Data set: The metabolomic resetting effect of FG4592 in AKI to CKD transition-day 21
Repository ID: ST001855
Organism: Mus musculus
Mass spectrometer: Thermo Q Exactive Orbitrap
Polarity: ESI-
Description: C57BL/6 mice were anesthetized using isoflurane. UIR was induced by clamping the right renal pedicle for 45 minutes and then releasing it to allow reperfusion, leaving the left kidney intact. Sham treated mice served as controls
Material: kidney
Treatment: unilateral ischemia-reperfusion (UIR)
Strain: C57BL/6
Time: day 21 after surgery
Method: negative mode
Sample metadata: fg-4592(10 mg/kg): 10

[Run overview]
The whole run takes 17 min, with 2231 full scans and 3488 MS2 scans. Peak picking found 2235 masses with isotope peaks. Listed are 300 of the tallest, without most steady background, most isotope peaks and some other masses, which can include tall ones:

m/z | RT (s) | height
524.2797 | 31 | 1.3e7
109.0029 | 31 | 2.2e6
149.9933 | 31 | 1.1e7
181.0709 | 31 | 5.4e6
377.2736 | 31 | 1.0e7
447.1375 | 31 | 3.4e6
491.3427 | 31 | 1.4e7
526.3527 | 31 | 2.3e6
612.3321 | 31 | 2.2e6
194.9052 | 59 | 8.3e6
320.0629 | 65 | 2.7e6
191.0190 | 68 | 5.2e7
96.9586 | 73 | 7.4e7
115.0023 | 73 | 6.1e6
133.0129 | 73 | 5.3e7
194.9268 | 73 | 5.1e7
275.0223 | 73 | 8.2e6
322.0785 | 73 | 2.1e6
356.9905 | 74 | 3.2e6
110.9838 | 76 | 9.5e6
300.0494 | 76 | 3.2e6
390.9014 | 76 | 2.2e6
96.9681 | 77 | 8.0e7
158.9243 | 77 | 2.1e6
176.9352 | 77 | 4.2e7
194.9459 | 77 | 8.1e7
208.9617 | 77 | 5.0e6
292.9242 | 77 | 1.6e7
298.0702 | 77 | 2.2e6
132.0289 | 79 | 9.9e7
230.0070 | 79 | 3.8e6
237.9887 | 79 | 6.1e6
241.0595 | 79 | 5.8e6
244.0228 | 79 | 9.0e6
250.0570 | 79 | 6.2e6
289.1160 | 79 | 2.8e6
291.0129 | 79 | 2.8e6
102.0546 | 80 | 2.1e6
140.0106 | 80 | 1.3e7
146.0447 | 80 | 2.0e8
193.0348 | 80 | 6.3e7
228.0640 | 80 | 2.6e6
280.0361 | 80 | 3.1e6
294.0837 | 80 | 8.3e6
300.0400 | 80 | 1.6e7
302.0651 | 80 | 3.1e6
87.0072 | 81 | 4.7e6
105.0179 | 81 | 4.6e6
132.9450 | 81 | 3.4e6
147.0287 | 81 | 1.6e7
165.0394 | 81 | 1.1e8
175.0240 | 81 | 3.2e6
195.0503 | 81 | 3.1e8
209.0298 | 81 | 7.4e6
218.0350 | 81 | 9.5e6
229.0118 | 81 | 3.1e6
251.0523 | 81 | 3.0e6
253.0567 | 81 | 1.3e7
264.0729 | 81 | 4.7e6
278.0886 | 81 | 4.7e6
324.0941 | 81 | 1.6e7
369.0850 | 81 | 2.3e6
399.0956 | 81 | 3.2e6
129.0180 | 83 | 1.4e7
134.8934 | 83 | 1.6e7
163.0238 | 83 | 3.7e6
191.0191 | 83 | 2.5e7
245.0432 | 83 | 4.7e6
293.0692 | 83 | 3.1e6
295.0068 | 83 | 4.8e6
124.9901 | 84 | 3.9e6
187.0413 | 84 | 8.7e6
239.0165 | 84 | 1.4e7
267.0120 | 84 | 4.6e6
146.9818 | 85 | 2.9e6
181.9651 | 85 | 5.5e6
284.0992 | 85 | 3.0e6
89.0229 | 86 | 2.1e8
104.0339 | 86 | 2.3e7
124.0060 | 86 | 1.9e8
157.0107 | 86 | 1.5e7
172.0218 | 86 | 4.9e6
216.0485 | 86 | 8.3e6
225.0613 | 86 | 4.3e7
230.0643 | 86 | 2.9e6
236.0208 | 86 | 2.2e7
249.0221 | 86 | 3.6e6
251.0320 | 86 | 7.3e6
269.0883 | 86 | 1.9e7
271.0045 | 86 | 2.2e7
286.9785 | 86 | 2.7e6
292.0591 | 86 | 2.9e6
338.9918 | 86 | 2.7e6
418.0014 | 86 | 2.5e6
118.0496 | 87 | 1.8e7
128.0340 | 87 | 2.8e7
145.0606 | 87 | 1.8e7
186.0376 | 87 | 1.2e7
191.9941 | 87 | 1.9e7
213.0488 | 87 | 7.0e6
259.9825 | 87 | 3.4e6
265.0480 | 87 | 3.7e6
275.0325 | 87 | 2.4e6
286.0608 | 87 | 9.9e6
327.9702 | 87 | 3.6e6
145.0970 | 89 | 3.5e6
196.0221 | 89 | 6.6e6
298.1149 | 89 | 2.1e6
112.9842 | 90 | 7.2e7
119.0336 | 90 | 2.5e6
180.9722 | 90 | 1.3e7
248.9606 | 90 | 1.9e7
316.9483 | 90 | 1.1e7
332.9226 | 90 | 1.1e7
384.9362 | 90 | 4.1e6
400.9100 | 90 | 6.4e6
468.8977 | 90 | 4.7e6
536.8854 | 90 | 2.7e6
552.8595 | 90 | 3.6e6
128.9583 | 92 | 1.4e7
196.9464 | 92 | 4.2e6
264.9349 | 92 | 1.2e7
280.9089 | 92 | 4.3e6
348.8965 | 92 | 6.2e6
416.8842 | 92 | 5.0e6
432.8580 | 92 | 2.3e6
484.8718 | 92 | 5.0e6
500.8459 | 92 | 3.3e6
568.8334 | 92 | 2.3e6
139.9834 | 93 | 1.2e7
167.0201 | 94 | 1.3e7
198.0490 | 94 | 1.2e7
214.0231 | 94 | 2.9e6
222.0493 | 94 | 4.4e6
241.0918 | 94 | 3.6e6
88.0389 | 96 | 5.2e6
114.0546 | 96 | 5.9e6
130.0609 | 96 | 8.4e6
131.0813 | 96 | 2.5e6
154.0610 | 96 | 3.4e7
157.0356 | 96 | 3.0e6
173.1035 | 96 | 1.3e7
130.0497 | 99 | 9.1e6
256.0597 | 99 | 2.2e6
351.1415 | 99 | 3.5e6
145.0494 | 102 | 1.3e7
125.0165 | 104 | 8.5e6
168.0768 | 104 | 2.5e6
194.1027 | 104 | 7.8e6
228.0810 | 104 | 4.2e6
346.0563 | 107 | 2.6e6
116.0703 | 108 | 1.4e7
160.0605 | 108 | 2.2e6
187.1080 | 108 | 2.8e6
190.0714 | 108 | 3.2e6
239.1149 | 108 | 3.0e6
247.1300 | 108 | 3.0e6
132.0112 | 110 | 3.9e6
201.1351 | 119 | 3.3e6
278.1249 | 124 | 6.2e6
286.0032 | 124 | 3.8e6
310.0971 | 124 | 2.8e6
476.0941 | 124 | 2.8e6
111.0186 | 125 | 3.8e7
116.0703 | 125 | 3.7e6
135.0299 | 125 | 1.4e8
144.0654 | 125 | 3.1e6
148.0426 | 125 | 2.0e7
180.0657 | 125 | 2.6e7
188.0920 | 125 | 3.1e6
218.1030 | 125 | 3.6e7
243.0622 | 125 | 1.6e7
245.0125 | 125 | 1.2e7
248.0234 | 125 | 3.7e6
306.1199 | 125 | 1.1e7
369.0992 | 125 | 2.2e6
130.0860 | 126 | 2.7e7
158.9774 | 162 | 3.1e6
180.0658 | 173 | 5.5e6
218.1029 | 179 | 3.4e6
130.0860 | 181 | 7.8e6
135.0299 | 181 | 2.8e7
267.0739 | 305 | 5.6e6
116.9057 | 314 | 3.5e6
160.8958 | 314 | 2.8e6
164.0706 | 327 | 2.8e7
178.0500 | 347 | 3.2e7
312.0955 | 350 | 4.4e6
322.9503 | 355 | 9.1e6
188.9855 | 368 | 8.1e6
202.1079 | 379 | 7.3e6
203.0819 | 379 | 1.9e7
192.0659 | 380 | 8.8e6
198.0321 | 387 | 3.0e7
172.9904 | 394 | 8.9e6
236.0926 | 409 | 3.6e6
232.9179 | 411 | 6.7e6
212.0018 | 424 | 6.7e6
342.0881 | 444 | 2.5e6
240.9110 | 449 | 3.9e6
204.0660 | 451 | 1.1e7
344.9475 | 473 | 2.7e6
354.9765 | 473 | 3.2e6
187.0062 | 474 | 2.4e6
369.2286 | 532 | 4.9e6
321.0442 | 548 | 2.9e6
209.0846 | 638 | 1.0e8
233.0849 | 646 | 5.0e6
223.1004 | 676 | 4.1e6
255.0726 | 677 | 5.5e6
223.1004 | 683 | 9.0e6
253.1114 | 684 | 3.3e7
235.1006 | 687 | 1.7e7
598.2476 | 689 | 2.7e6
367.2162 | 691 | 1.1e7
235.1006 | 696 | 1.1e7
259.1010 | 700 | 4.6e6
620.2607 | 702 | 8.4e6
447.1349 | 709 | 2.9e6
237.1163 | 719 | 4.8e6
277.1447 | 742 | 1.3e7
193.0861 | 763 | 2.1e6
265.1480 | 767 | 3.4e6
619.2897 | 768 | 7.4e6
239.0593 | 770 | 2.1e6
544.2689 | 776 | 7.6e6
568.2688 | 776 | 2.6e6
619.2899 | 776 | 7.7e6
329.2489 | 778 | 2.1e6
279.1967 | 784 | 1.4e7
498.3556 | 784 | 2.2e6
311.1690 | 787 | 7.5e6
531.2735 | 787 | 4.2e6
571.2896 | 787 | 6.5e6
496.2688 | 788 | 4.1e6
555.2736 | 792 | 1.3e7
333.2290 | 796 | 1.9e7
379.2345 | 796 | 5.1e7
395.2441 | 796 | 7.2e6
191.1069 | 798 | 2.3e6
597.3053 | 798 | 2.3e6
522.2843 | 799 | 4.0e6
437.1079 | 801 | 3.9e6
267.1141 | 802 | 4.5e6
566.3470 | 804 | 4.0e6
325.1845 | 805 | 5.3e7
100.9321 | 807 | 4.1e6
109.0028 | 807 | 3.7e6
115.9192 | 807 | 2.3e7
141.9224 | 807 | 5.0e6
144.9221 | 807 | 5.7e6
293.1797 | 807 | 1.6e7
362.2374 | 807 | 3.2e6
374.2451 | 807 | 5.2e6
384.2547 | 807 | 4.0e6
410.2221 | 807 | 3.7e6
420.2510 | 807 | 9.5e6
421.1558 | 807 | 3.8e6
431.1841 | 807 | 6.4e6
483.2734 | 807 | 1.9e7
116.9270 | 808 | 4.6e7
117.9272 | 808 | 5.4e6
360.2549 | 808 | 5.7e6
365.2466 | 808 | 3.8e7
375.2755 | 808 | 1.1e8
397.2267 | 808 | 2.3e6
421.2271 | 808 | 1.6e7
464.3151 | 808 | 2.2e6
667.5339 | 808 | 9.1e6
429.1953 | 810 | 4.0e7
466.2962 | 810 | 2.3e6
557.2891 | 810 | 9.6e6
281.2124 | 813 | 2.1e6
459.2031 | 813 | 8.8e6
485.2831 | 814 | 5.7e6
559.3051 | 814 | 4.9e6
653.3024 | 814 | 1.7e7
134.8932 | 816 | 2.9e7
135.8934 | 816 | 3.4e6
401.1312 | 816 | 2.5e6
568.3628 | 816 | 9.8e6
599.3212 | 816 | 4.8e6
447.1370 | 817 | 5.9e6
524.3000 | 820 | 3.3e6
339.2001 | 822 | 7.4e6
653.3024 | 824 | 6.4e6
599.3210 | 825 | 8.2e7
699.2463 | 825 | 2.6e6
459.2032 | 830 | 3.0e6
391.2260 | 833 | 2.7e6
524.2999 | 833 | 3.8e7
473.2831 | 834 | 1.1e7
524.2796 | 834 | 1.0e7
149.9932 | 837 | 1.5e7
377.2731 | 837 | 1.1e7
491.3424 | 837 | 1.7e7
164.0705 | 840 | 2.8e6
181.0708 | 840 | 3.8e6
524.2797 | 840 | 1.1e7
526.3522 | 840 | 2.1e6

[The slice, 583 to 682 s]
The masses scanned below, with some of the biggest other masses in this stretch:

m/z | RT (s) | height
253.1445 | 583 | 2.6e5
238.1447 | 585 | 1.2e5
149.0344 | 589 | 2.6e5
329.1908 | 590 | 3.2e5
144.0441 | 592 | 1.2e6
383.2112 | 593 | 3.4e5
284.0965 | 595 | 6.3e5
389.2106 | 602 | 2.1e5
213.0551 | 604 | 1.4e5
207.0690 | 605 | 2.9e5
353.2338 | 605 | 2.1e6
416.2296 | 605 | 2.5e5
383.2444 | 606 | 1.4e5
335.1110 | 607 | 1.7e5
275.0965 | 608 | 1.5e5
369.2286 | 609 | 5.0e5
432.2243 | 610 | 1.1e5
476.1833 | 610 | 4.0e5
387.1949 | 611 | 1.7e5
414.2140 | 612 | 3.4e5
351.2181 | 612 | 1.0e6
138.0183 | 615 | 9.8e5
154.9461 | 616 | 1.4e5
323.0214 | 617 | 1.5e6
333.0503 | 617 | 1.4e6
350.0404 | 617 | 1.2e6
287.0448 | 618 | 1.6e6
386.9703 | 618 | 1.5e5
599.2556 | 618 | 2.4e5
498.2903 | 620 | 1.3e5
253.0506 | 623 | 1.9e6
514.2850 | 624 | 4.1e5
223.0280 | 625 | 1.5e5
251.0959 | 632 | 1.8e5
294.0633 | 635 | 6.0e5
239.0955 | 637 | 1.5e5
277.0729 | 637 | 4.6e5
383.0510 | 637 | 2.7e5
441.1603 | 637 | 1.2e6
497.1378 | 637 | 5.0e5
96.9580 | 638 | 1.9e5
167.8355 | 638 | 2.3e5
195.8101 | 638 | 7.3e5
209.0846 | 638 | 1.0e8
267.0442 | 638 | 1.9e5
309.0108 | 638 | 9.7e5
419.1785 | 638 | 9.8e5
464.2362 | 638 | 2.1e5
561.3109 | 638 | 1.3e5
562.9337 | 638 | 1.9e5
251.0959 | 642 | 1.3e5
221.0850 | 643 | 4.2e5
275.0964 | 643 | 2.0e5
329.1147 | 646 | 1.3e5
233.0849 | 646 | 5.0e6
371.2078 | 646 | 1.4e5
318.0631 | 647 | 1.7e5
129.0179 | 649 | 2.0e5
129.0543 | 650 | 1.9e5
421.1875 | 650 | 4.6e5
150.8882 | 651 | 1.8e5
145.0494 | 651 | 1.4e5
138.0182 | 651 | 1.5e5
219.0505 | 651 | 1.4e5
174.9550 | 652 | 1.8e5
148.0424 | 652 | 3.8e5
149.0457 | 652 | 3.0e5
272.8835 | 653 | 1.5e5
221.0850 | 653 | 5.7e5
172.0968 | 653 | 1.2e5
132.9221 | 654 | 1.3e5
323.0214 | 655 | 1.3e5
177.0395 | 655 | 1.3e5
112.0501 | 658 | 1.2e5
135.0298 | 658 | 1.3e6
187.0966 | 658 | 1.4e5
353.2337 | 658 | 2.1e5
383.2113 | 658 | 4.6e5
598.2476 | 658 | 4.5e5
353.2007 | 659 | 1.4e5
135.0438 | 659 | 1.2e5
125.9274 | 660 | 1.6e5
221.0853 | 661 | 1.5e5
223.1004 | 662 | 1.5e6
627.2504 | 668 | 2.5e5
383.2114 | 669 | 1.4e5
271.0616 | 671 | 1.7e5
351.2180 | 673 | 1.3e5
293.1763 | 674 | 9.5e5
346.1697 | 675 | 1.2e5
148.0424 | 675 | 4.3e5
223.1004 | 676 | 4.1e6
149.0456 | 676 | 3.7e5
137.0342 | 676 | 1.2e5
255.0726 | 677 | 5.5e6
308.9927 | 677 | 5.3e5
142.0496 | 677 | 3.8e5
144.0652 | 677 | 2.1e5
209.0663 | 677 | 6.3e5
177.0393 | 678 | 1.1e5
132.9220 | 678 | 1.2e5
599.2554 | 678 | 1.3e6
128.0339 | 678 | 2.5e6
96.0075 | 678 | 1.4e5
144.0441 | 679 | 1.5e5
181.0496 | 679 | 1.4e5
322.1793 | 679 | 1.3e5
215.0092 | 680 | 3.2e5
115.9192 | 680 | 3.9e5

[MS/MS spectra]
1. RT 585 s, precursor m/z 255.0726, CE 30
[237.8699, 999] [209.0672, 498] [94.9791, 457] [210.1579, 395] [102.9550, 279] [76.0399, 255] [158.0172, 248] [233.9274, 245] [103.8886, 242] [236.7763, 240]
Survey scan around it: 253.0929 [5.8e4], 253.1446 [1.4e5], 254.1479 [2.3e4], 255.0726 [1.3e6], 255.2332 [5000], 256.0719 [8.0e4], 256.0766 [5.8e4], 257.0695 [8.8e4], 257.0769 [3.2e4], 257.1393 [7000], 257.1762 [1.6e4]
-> Precursor loses CH2O2 to 209.0672. Low-mass fragments fit 76.0399 C2H6NO2-. Formula: undetermined. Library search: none.

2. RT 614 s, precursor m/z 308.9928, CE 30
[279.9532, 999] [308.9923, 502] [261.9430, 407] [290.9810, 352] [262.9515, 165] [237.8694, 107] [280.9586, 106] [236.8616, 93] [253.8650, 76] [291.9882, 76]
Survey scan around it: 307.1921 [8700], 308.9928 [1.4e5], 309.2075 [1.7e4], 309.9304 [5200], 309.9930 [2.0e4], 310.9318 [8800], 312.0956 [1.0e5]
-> Reads as inorganic or metal-containing ion. Confidence 0.80.

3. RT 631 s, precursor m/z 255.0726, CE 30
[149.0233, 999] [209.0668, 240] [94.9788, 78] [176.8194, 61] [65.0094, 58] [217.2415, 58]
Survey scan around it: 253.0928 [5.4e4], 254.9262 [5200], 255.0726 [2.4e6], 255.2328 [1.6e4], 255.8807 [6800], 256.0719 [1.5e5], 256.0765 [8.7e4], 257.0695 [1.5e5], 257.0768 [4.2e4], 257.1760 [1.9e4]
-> Precursor loses CH2O2 to 209.0668. Formula candidates: C9H11N4O5- 0.59; C7H16N2O6P- 0.10. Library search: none.

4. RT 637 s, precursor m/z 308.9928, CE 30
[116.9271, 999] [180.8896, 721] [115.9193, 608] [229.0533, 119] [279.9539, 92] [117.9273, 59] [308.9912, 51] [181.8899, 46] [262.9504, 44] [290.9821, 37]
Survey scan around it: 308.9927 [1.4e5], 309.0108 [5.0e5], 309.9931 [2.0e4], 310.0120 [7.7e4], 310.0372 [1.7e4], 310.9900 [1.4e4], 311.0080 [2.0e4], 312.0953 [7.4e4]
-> Reads as inorganic or metal-containing ion. Confidence 0.65. The spectrum may be mixed.

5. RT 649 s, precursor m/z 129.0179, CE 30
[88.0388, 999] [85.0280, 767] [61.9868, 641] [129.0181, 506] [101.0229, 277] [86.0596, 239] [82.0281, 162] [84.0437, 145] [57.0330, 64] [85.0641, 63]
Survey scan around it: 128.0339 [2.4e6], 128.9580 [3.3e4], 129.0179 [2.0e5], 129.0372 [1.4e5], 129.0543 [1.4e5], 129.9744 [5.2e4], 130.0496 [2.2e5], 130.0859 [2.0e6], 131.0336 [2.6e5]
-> Ion formula probably C5H5O4-. May be an in-source fragment. The spectrum may be mixed.

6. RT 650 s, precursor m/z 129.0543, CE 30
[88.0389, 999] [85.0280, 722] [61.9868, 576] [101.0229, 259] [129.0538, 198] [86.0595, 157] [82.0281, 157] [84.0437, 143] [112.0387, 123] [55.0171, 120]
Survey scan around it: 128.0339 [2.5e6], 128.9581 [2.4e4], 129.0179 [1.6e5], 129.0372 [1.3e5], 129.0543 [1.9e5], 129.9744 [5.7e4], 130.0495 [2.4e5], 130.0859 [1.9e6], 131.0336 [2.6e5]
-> Low-mass fragments fit 88.0389 C3H6NO2-, 55.0171 C3H3O-. Formula: undetermined. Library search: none. The spectrum may be mixed.

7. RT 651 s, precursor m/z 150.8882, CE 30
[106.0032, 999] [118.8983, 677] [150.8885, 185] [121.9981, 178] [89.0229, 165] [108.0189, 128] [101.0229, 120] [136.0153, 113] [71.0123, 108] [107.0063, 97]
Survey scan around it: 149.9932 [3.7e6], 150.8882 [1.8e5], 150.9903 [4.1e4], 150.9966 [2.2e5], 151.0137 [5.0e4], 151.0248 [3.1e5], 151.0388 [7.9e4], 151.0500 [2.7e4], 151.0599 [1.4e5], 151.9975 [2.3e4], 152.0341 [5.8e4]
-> Formula: undetermined. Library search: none. The spectrum may be mixed.

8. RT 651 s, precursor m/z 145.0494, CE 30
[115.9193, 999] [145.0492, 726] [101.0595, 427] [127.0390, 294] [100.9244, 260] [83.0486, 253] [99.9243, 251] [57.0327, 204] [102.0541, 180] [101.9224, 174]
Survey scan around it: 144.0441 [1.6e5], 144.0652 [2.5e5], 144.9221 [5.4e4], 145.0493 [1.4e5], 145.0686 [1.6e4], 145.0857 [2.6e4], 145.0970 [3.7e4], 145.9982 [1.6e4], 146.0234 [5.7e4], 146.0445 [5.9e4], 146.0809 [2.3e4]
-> Ion formula probably C6H9O4-. The spectrum may be mixed.

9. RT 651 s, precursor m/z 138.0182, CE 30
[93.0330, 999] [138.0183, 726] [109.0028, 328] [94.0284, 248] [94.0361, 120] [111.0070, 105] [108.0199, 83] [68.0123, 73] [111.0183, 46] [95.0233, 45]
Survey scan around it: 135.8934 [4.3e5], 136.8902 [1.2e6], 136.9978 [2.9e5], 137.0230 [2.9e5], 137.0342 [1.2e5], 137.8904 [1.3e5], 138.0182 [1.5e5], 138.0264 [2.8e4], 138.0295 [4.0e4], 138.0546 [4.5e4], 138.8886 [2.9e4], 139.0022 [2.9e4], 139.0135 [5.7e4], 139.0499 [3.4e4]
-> Ion formula C6H4NO3-; adduct and structure open. The spectrum may be mixed.

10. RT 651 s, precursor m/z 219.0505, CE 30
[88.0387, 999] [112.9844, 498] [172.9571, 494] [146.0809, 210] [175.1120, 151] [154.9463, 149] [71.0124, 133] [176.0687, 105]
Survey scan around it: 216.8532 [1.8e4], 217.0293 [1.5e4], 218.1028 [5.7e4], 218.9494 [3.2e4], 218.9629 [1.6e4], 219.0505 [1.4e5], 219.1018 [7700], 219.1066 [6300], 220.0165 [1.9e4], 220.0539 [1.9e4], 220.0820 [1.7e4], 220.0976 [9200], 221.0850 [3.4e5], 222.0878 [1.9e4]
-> Low-mass fragments fit 88.0387 C3H6NO2-, 71.0124 C3H3O2-. Formula: undetermined. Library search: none.

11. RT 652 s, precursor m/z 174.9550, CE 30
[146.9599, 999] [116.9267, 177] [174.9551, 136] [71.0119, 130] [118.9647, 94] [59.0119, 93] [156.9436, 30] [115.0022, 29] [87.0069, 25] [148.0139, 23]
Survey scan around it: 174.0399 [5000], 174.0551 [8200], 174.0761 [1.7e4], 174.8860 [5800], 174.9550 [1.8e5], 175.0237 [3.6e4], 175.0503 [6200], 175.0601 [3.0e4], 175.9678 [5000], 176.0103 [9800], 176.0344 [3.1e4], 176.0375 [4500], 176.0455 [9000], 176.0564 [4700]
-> Reads as inorganic or metal-containing ion. Confidence 0.80.

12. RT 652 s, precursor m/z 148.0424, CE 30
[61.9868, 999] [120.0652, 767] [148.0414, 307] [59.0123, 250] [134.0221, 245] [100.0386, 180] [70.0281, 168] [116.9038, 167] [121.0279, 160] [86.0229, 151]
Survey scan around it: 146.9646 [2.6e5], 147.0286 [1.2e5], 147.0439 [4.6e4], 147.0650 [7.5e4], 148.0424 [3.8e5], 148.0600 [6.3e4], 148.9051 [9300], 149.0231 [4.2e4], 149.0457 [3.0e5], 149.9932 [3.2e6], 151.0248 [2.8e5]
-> Precursor loses CH4S to 100.0386. Low-mass fragments fit 86.0229 C3H4NO2-, 70.0281 C3H4NO-, 59.0123 C2H3O2-. Formula: undetermined. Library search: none.

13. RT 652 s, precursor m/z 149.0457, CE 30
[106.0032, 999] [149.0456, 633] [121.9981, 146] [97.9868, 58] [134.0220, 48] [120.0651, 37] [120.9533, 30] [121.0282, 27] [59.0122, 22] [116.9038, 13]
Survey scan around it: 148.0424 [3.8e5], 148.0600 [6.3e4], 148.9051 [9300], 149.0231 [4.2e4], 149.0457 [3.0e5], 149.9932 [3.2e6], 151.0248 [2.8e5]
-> Ion formula C5H9O5-; adduct and structure open. This ion alone may not settle the call. Some main peaks are unassigned, so the spectrum may be mixed.

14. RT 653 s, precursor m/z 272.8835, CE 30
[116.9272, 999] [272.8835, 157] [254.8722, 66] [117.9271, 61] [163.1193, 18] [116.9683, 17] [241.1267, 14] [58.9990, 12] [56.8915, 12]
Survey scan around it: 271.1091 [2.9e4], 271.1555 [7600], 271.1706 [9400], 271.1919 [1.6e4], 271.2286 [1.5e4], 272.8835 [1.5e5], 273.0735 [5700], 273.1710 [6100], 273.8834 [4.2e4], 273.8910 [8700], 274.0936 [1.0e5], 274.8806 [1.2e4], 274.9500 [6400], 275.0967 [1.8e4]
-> Reads as inorganic or metal-containing ion. Confidence 0.80.

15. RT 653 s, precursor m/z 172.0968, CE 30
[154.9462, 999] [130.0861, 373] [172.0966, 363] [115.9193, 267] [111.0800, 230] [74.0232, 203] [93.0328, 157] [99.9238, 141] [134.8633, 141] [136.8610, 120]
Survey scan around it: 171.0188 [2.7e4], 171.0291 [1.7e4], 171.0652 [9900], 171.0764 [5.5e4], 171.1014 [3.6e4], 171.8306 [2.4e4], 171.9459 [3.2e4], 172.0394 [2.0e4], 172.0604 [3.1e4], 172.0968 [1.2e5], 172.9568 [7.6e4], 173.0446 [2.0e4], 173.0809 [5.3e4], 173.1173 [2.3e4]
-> Likely formula C8H15NO3 ([M-H]-, ion C8H14NO3-). The spectrum may be mixed.

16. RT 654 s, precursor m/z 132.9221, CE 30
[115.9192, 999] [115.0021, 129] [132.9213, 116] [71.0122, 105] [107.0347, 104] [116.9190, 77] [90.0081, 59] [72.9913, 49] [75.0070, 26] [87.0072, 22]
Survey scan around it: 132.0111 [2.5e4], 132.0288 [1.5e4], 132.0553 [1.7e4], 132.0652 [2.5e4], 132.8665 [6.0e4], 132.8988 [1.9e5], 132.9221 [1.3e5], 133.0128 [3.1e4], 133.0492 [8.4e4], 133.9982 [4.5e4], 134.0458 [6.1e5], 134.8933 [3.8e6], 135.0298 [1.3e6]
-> Formula: undetermined. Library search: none. The spectrum may be mixed.

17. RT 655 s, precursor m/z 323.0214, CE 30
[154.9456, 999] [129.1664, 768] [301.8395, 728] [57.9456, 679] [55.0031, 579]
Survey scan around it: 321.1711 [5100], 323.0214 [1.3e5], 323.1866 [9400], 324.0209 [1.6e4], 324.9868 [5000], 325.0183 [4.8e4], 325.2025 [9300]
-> Reads as inorganic or metal-containing ion. Confidence 0.65.

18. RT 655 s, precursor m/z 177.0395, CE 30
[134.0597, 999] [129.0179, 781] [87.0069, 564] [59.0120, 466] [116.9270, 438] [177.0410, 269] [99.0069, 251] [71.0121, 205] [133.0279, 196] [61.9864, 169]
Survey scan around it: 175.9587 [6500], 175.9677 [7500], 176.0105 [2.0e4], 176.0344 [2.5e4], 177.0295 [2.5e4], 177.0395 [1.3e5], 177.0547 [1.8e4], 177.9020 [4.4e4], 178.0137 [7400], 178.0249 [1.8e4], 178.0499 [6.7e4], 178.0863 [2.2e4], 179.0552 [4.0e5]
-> Ion formula C6H9O6-; adduct and structure open. Confidence 1.00.
Peaks: 59.0120 = C2H3O2- (loss of C4H6O4); 71.0121 = C3H3O2- (loss of C3H6O4); 87.0069 = C3H3O3- (loss of C3H6O3); 99.0069 = C4H3O3- (loss of C2H6O3); 129.0179 = C5H5O4- (loss of CH4O2)

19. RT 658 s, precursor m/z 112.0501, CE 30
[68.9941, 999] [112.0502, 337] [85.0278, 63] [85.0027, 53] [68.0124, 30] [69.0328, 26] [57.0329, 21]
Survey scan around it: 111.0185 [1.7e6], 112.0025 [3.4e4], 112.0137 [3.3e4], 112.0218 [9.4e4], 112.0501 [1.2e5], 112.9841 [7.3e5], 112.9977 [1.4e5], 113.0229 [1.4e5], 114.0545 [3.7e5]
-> Ion formula probably C4H6N3O-. The spectrum may be mixed.

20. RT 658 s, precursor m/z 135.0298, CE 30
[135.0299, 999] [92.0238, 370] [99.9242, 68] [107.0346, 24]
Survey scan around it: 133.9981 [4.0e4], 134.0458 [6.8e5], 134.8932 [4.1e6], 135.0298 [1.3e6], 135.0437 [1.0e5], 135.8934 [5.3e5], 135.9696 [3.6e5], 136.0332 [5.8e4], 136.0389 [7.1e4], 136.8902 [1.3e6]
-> Ion formula C5H3N4O-; adduct and structure open. This scan alone may not settle the call. Confidence 0.90. The spectrum may be mixed.
Peaks: 92.0238 = C4H2N3- (loss of HNCO); 107.0346 = C4H3N4- (loss of CO); 135.0299 = C5H3N4O- precursor

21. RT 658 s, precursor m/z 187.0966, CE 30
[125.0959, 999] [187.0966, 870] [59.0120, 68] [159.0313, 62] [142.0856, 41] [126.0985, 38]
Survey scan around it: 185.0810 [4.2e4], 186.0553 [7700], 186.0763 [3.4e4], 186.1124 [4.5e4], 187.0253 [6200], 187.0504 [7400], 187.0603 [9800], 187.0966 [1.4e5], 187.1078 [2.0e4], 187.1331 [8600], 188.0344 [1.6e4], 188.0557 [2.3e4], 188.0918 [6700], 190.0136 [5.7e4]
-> Likely formula C9H16O4 ([M-H]-, ion C9H15O4-). Confidence 0.84.
Peaks: 59.0120 = C2H3O2- (loss of C7H12O2); 125.0959 = C8H13O- (loss of CH2O3); 187.0966 = C9H15O4- precursor
Chance of each structure for C9H16O4 [M-H]-: 0.16 Azelaic acid, O=C(O)CCCCCCCC(=O)O; 0.84 other

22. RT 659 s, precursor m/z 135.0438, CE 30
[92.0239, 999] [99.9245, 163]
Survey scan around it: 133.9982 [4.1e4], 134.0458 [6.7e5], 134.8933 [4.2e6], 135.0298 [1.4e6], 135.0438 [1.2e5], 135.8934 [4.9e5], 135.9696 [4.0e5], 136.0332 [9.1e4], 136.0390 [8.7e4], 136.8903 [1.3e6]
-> Likely formula C8H8O2 ([M-H]-, ion C8H7O2-). The spectrum may be mixed.

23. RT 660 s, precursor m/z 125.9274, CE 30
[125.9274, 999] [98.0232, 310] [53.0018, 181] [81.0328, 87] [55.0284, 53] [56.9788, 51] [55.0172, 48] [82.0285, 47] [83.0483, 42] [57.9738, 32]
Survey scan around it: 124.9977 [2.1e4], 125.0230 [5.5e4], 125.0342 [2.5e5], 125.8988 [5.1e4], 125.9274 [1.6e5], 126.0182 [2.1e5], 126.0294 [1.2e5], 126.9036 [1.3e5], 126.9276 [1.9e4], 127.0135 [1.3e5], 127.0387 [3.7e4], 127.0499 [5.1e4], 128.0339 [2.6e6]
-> Formula: undetermined. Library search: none. The spectrum may be mixed.

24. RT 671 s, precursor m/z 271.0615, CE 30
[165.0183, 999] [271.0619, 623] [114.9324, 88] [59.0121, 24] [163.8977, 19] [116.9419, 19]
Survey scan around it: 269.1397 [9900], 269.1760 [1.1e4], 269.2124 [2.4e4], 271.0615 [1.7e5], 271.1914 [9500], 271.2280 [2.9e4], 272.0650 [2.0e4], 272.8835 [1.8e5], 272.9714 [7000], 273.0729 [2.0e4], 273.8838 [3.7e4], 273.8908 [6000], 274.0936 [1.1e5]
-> Ion formula probably C15H11O5-. Confidence 0.61.
Peaks: 165.0183 = C8H5O4- (loss of C7H6O)
Chance of each structure for C15H12O5 [M-H]-: 0.41 BIDD:ER0071, O=C1c2c(O)cc(O)cc2OCC1c1ccc(O)cc1; 0.59 other

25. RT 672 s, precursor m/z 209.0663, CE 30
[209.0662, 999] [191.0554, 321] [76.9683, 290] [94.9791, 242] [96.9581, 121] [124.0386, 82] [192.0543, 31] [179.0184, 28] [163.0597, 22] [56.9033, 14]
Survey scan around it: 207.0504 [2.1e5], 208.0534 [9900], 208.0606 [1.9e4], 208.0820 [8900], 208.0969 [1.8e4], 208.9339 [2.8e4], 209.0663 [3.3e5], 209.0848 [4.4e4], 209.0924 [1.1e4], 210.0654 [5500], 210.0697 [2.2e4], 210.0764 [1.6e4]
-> Ion formula probably C7H13O7-. This ion alone may not settle the call.

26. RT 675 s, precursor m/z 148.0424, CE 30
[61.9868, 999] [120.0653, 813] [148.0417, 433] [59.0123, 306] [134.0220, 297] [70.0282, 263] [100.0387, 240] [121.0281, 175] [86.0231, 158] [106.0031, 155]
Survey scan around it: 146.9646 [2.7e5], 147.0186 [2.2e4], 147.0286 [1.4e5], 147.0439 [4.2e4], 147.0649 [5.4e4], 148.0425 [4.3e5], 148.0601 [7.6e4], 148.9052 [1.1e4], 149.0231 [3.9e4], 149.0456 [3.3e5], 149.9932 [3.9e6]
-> Precursor loses CH4S to 100.0387. Low-mass fragments fit 86.0231 C3H4NO2-, 70.0282 C3H4NO-, 59.0123 C2H3O2-. Formula: undetermined. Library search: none.

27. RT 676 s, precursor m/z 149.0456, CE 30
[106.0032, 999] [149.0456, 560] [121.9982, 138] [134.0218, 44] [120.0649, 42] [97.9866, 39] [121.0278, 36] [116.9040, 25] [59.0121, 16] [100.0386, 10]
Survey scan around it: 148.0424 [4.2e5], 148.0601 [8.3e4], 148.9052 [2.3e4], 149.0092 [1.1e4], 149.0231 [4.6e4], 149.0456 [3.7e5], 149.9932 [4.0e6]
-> Ion formula C5H9O5-; adduct and structure open. This ion alone may not settle the call. Some main peaks are unassigned, so the spectrum may be mixed.

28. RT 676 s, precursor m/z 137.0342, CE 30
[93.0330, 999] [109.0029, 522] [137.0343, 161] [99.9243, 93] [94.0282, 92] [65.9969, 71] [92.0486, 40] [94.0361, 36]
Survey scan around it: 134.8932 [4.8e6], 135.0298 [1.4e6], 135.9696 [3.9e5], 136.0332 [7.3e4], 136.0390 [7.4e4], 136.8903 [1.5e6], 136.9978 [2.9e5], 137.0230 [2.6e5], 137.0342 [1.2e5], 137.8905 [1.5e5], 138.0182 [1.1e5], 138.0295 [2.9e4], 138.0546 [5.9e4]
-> Ion formula probably C6H5N2O2-. This scan alone may not settle the call. The spectrum may be mixed.

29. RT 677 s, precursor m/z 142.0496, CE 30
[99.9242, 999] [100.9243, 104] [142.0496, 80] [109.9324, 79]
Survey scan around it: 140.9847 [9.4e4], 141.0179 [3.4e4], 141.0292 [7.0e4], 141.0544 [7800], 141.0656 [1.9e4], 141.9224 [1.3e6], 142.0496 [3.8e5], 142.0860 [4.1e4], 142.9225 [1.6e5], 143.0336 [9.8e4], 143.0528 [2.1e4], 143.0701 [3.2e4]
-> Reads as inorganic or metal-containing ion. Confidence 0.80. The spectrum may be mixed.

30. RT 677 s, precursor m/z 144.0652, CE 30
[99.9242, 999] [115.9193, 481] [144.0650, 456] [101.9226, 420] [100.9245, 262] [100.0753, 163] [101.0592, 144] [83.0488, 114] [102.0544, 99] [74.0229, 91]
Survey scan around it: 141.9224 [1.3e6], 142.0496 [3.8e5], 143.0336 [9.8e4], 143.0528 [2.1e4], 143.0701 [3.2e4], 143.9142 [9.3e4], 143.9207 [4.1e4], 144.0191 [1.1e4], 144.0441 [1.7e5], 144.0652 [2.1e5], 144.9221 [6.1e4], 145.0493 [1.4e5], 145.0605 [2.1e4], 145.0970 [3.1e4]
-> Ion formula C6H10NO3-; adduct and structure open. Some main peaks are unassigned, so the spectrum may be mixed. The spectrum may be mixed.

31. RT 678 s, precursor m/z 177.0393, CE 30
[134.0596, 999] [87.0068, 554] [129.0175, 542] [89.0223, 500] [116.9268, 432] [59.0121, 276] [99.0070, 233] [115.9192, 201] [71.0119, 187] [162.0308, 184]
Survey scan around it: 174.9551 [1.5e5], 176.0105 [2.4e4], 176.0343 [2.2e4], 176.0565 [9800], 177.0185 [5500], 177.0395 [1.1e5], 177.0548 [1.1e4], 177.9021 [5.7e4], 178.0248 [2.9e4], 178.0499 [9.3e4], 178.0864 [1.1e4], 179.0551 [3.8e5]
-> Low-mass fragments fit 89.0223 C3H5O3-, 87.0068 C3H3O3-, 71.0119 C3H3O2-, 59.0121 C2H3O2-. Formula: undetermined. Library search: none.

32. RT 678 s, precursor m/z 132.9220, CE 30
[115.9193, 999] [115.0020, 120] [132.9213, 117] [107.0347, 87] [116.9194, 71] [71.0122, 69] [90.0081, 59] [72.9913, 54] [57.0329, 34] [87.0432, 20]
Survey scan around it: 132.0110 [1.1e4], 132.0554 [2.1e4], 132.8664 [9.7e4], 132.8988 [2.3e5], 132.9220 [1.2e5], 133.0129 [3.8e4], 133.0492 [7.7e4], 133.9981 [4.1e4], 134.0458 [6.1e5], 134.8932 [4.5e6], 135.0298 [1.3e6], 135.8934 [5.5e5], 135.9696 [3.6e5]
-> Formula: undetermined. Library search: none. The spectrum may be mixed.

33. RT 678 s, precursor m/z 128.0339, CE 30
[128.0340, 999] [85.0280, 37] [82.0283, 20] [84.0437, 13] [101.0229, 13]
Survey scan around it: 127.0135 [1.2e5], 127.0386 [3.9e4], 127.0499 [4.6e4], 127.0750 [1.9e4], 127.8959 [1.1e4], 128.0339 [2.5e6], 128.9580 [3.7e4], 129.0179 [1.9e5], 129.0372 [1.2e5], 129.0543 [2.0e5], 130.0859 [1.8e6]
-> Ion formula C5H6NO3-; adduct and structure open. This scan alone may not settle the call. Confidence 0.90.
Peaks: 82.0283 = C4H4NO- (loss of CH2O2); 84.0437 = C4H6NO- (loss of CO2); 85.0280 = C4H5O2- (loss of HNCO); 101.0229 = C4H5O3- (loss of HCN); 128.0340 = C5H6NO3- precursor

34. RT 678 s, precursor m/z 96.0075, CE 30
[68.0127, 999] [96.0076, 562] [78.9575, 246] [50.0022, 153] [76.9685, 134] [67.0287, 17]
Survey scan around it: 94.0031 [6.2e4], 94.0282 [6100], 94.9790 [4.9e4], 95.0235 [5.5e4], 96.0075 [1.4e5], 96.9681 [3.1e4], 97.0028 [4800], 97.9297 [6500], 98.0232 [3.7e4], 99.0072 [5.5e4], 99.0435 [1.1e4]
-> Precursor loses CO to 68.0127, CH2O2 to 50.0022. Low-mass fragments fit 68.0127 C3H2NO-. Formula: undetermined. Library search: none.

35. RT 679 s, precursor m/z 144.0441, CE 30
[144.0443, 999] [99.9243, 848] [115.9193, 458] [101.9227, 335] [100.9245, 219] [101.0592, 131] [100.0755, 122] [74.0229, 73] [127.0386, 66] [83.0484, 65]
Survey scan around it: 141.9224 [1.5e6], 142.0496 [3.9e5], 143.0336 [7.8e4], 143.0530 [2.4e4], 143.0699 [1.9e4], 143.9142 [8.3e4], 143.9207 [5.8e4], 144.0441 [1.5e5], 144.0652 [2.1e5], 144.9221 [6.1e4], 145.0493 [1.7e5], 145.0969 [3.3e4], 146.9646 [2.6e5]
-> Formula: undetermined. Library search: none. The spectrum may be mixed.

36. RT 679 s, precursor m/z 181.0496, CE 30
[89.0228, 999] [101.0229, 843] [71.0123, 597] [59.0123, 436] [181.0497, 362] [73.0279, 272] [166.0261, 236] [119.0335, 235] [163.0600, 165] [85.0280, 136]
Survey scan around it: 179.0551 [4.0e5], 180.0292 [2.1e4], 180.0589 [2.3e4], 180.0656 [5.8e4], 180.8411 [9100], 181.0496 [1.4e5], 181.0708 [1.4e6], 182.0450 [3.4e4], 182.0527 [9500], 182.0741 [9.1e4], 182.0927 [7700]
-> Ion formula C9H9O4-; adduct and structure open. Confidence 1.00.
Peaks: 59.0123 = C2H3O2- (loss of C7H6O2); 71.0123 = C3H3O2- (loss of C6H6O2); 73.0279 = C3H5O2- (loss of C6H4O2); 85.0280 = C4H5O2- (loss of C5H4O2); 89.0228 = C3H5O3- (loss of C6H4O); 101.0229 = C4H5O3- (loss of C5H4O); 181.0497 = C9H9O4- precursor

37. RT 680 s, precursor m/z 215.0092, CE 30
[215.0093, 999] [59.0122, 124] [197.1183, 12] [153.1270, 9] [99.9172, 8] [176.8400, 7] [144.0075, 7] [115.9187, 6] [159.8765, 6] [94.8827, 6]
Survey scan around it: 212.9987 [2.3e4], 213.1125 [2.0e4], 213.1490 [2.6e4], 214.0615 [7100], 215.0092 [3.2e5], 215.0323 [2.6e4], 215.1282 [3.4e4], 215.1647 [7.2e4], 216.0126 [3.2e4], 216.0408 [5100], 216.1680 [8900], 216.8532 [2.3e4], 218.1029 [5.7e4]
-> Low-mass fragments fit 59.0122 C2H3O2-. Formula candidates: C8H8O5P- 0.46. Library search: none.

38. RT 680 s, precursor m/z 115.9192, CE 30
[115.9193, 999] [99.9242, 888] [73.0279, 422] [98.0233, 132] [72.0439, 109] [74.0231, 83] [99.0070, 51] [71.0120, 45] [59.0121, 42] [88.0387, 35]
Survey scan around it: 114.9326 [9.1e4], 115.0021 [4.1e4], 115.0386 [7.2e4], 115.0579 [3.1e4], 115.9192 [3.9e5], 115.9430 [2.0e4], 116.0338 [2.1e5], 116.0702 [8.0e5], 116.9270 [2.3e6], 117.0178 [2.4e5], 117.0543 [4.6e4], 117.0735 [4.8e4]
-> Formula: undetermined. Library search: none. The spectrum may be mixed.

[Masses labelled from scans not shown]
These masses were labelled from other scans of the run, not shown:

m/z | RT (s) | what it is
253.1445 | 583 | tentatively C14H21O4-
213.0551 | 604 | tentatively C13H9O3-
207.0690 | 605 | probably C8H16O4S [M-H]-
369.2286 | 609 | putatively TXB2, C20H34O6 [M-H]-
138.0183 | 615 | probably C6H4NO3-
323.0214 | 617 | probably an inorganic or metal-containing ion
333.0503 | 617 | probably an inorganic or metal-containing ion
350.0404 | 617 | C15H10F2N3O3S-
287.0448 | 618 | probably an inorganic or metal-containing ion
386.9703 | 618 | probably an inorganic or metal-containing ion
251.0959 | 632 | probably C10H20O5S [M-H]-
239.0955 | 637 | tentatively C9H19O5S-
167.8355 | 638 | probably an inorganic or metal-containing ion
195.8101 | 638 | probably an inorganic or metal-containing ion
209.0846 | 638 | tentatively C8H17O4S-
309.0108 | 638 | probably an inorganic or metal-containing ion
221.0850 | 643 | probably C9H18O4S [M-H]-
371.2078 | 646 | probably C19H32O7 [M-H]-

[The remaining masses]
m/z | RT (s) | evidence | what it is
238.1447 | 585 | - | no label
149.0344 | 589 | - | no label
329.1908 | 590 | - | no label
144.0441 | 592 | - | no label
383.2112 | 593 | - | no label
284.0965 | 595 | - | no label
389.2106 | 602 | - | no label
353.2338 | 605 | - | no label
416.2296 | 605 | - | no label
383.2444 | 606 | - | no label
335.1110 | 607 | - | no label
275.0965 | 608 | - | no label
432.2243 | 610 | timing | probably [M+NO3]- of the molecule that gives 369.2286 (putatively TXB2)
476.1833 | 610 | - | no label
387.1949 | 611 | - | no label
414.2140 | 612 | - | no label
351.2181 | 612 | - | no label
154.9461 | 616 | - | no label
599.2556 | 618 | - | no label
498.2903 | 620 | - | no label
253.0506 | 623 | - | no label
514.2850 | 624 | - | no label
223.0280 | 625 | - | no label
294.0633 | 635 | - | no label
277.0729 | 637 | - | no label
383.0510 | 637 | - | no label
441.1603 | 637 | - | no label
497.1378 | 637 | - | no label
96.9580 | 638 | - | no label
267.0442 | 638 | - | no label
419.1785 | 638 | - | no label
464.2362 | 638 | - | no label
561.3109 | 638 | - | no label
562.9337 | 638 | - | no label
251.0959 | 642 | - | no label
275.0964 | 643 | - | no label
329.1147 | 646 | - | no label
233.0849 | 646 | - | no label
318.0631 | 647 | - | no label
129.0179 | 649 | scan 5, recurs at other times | tentatively C5H5O4- (the spectrum may be mixed) (perhaps background, or a peak's tail)
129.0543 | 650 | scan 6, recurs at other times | no label (perhaps background, or a peak's tail)
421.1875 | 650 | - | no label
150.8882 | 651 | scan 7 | no label
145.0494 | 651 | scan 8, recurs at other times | tentatively C6H9O4- (the spectrum may be mixed) (perhaps background, or a peak's tail)
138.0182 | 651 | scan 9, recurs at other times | probably C6H4NO3- (the spectrum may be mixed) (perhaps background, or a peak's tail)
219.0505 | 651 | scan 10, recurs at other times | no label (perhaps background, or a peak's tail)
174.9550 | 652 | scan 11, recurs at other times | probably an inorganic or metal-containing ion (perhaps background, or a peak's tail)
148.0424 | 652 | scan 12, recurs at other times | no label (perhaps background, or a peak's tail)
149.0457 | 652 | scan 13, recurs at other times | probably C5H9O5- (the spectrum may be mixed) (perhaps background, or a peak's tail)
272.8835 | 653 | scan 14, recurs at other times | probably an inorganic or metal-containing ion (perhaps background, or a peak's tail)
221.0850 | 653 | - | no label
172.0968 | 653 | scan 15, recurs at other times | probably C8H15NO3 [M-H]- (the spectrum may be mixed) (perhaps background, or a peak's tail)
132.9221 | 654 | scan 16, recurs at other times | no label (perhaps background, or a peak's tail)
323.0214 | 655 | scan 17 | probably an inorganic or metal-containing ion
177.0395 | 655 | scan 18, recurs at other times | C6H9O6- (perhaps background, or a peak's tail)
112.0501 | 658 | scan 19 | tentatively C4H6N3O- (the spectrum may be mixed)
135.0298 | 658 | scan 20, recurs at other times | probably C5H3N4O- (the spectrum may be mixed) (perhaps background, or a peak's tail)
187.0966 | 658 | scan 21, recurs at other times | probably C9H16O4 [M-H]- (perhaps background, or a peak's tail)
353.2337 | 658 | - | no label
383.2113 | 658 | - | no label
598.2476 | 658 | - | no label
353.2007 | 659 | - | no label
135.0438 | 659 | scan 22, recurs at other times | probably C8H8O2 [M-H]- (the spectrum may be mixed) (perhaps background, or a peak's tail)
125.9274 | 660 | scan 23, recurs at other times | no label (perhaps background, or a peak's tail)
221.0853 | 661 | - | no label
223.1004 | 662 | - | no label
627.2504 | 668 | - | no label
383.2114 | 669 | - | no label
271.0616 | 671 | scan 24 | tentatively C15H11O5-
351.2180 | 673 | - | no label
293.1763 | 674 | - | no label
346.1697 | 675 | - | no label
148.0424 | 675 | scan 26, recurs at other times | no label (perhaps background, or a peak's tail)
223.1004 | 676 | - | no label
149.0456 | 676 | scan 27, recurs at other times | probably C5H9O5- (the spectrum may be mixed) (perhaps background, or a peak's tail)
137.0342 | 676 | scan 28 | tentatively C6H5N2O2- (the spectrum may be mixed)
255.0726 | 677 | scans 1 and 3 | no label
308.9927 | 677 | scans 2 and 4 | probably an inorganic or metal-containing ion
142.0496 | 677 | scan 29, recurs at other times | probably an inorganic or metal-containing ion (perhaps background, or a peak's tail)
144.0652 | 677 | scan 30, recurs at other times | probably C6H10NO3- (the spectrum may be mixed) (perhaps background, or a peak's tail)
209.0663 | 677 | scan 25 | tentatively C7H13O7-
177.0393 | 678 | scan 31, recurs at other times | no label (perhaps background, or a peak's tail)
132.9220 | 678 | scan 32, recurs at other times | no label (perhaps background, or a peak's tail)
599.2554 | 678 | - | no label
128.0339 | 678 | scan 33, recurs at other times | probably C5H6NO3- (perhaps background, or a peak's tail)
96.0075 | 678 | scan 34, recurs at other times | no label (perhaps background, or a peak's tail)
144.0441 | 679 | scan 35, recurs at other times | no label (perhaps background, or a peak's tail)
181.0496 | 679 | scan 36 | C9H9O4-
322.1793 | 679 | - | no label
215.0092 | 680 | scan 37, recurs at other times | no label (perhaps background, or a peak's tail)
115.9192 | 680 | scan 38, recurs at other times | no label (perhaps background, or a peak's tail)

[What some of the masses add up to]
- At 609 s, 2 masses probably come from one molecule, putatively TXB2 (C20H34O6): 369.2286 [M-H]- and 432.2243 [M+NO3]-.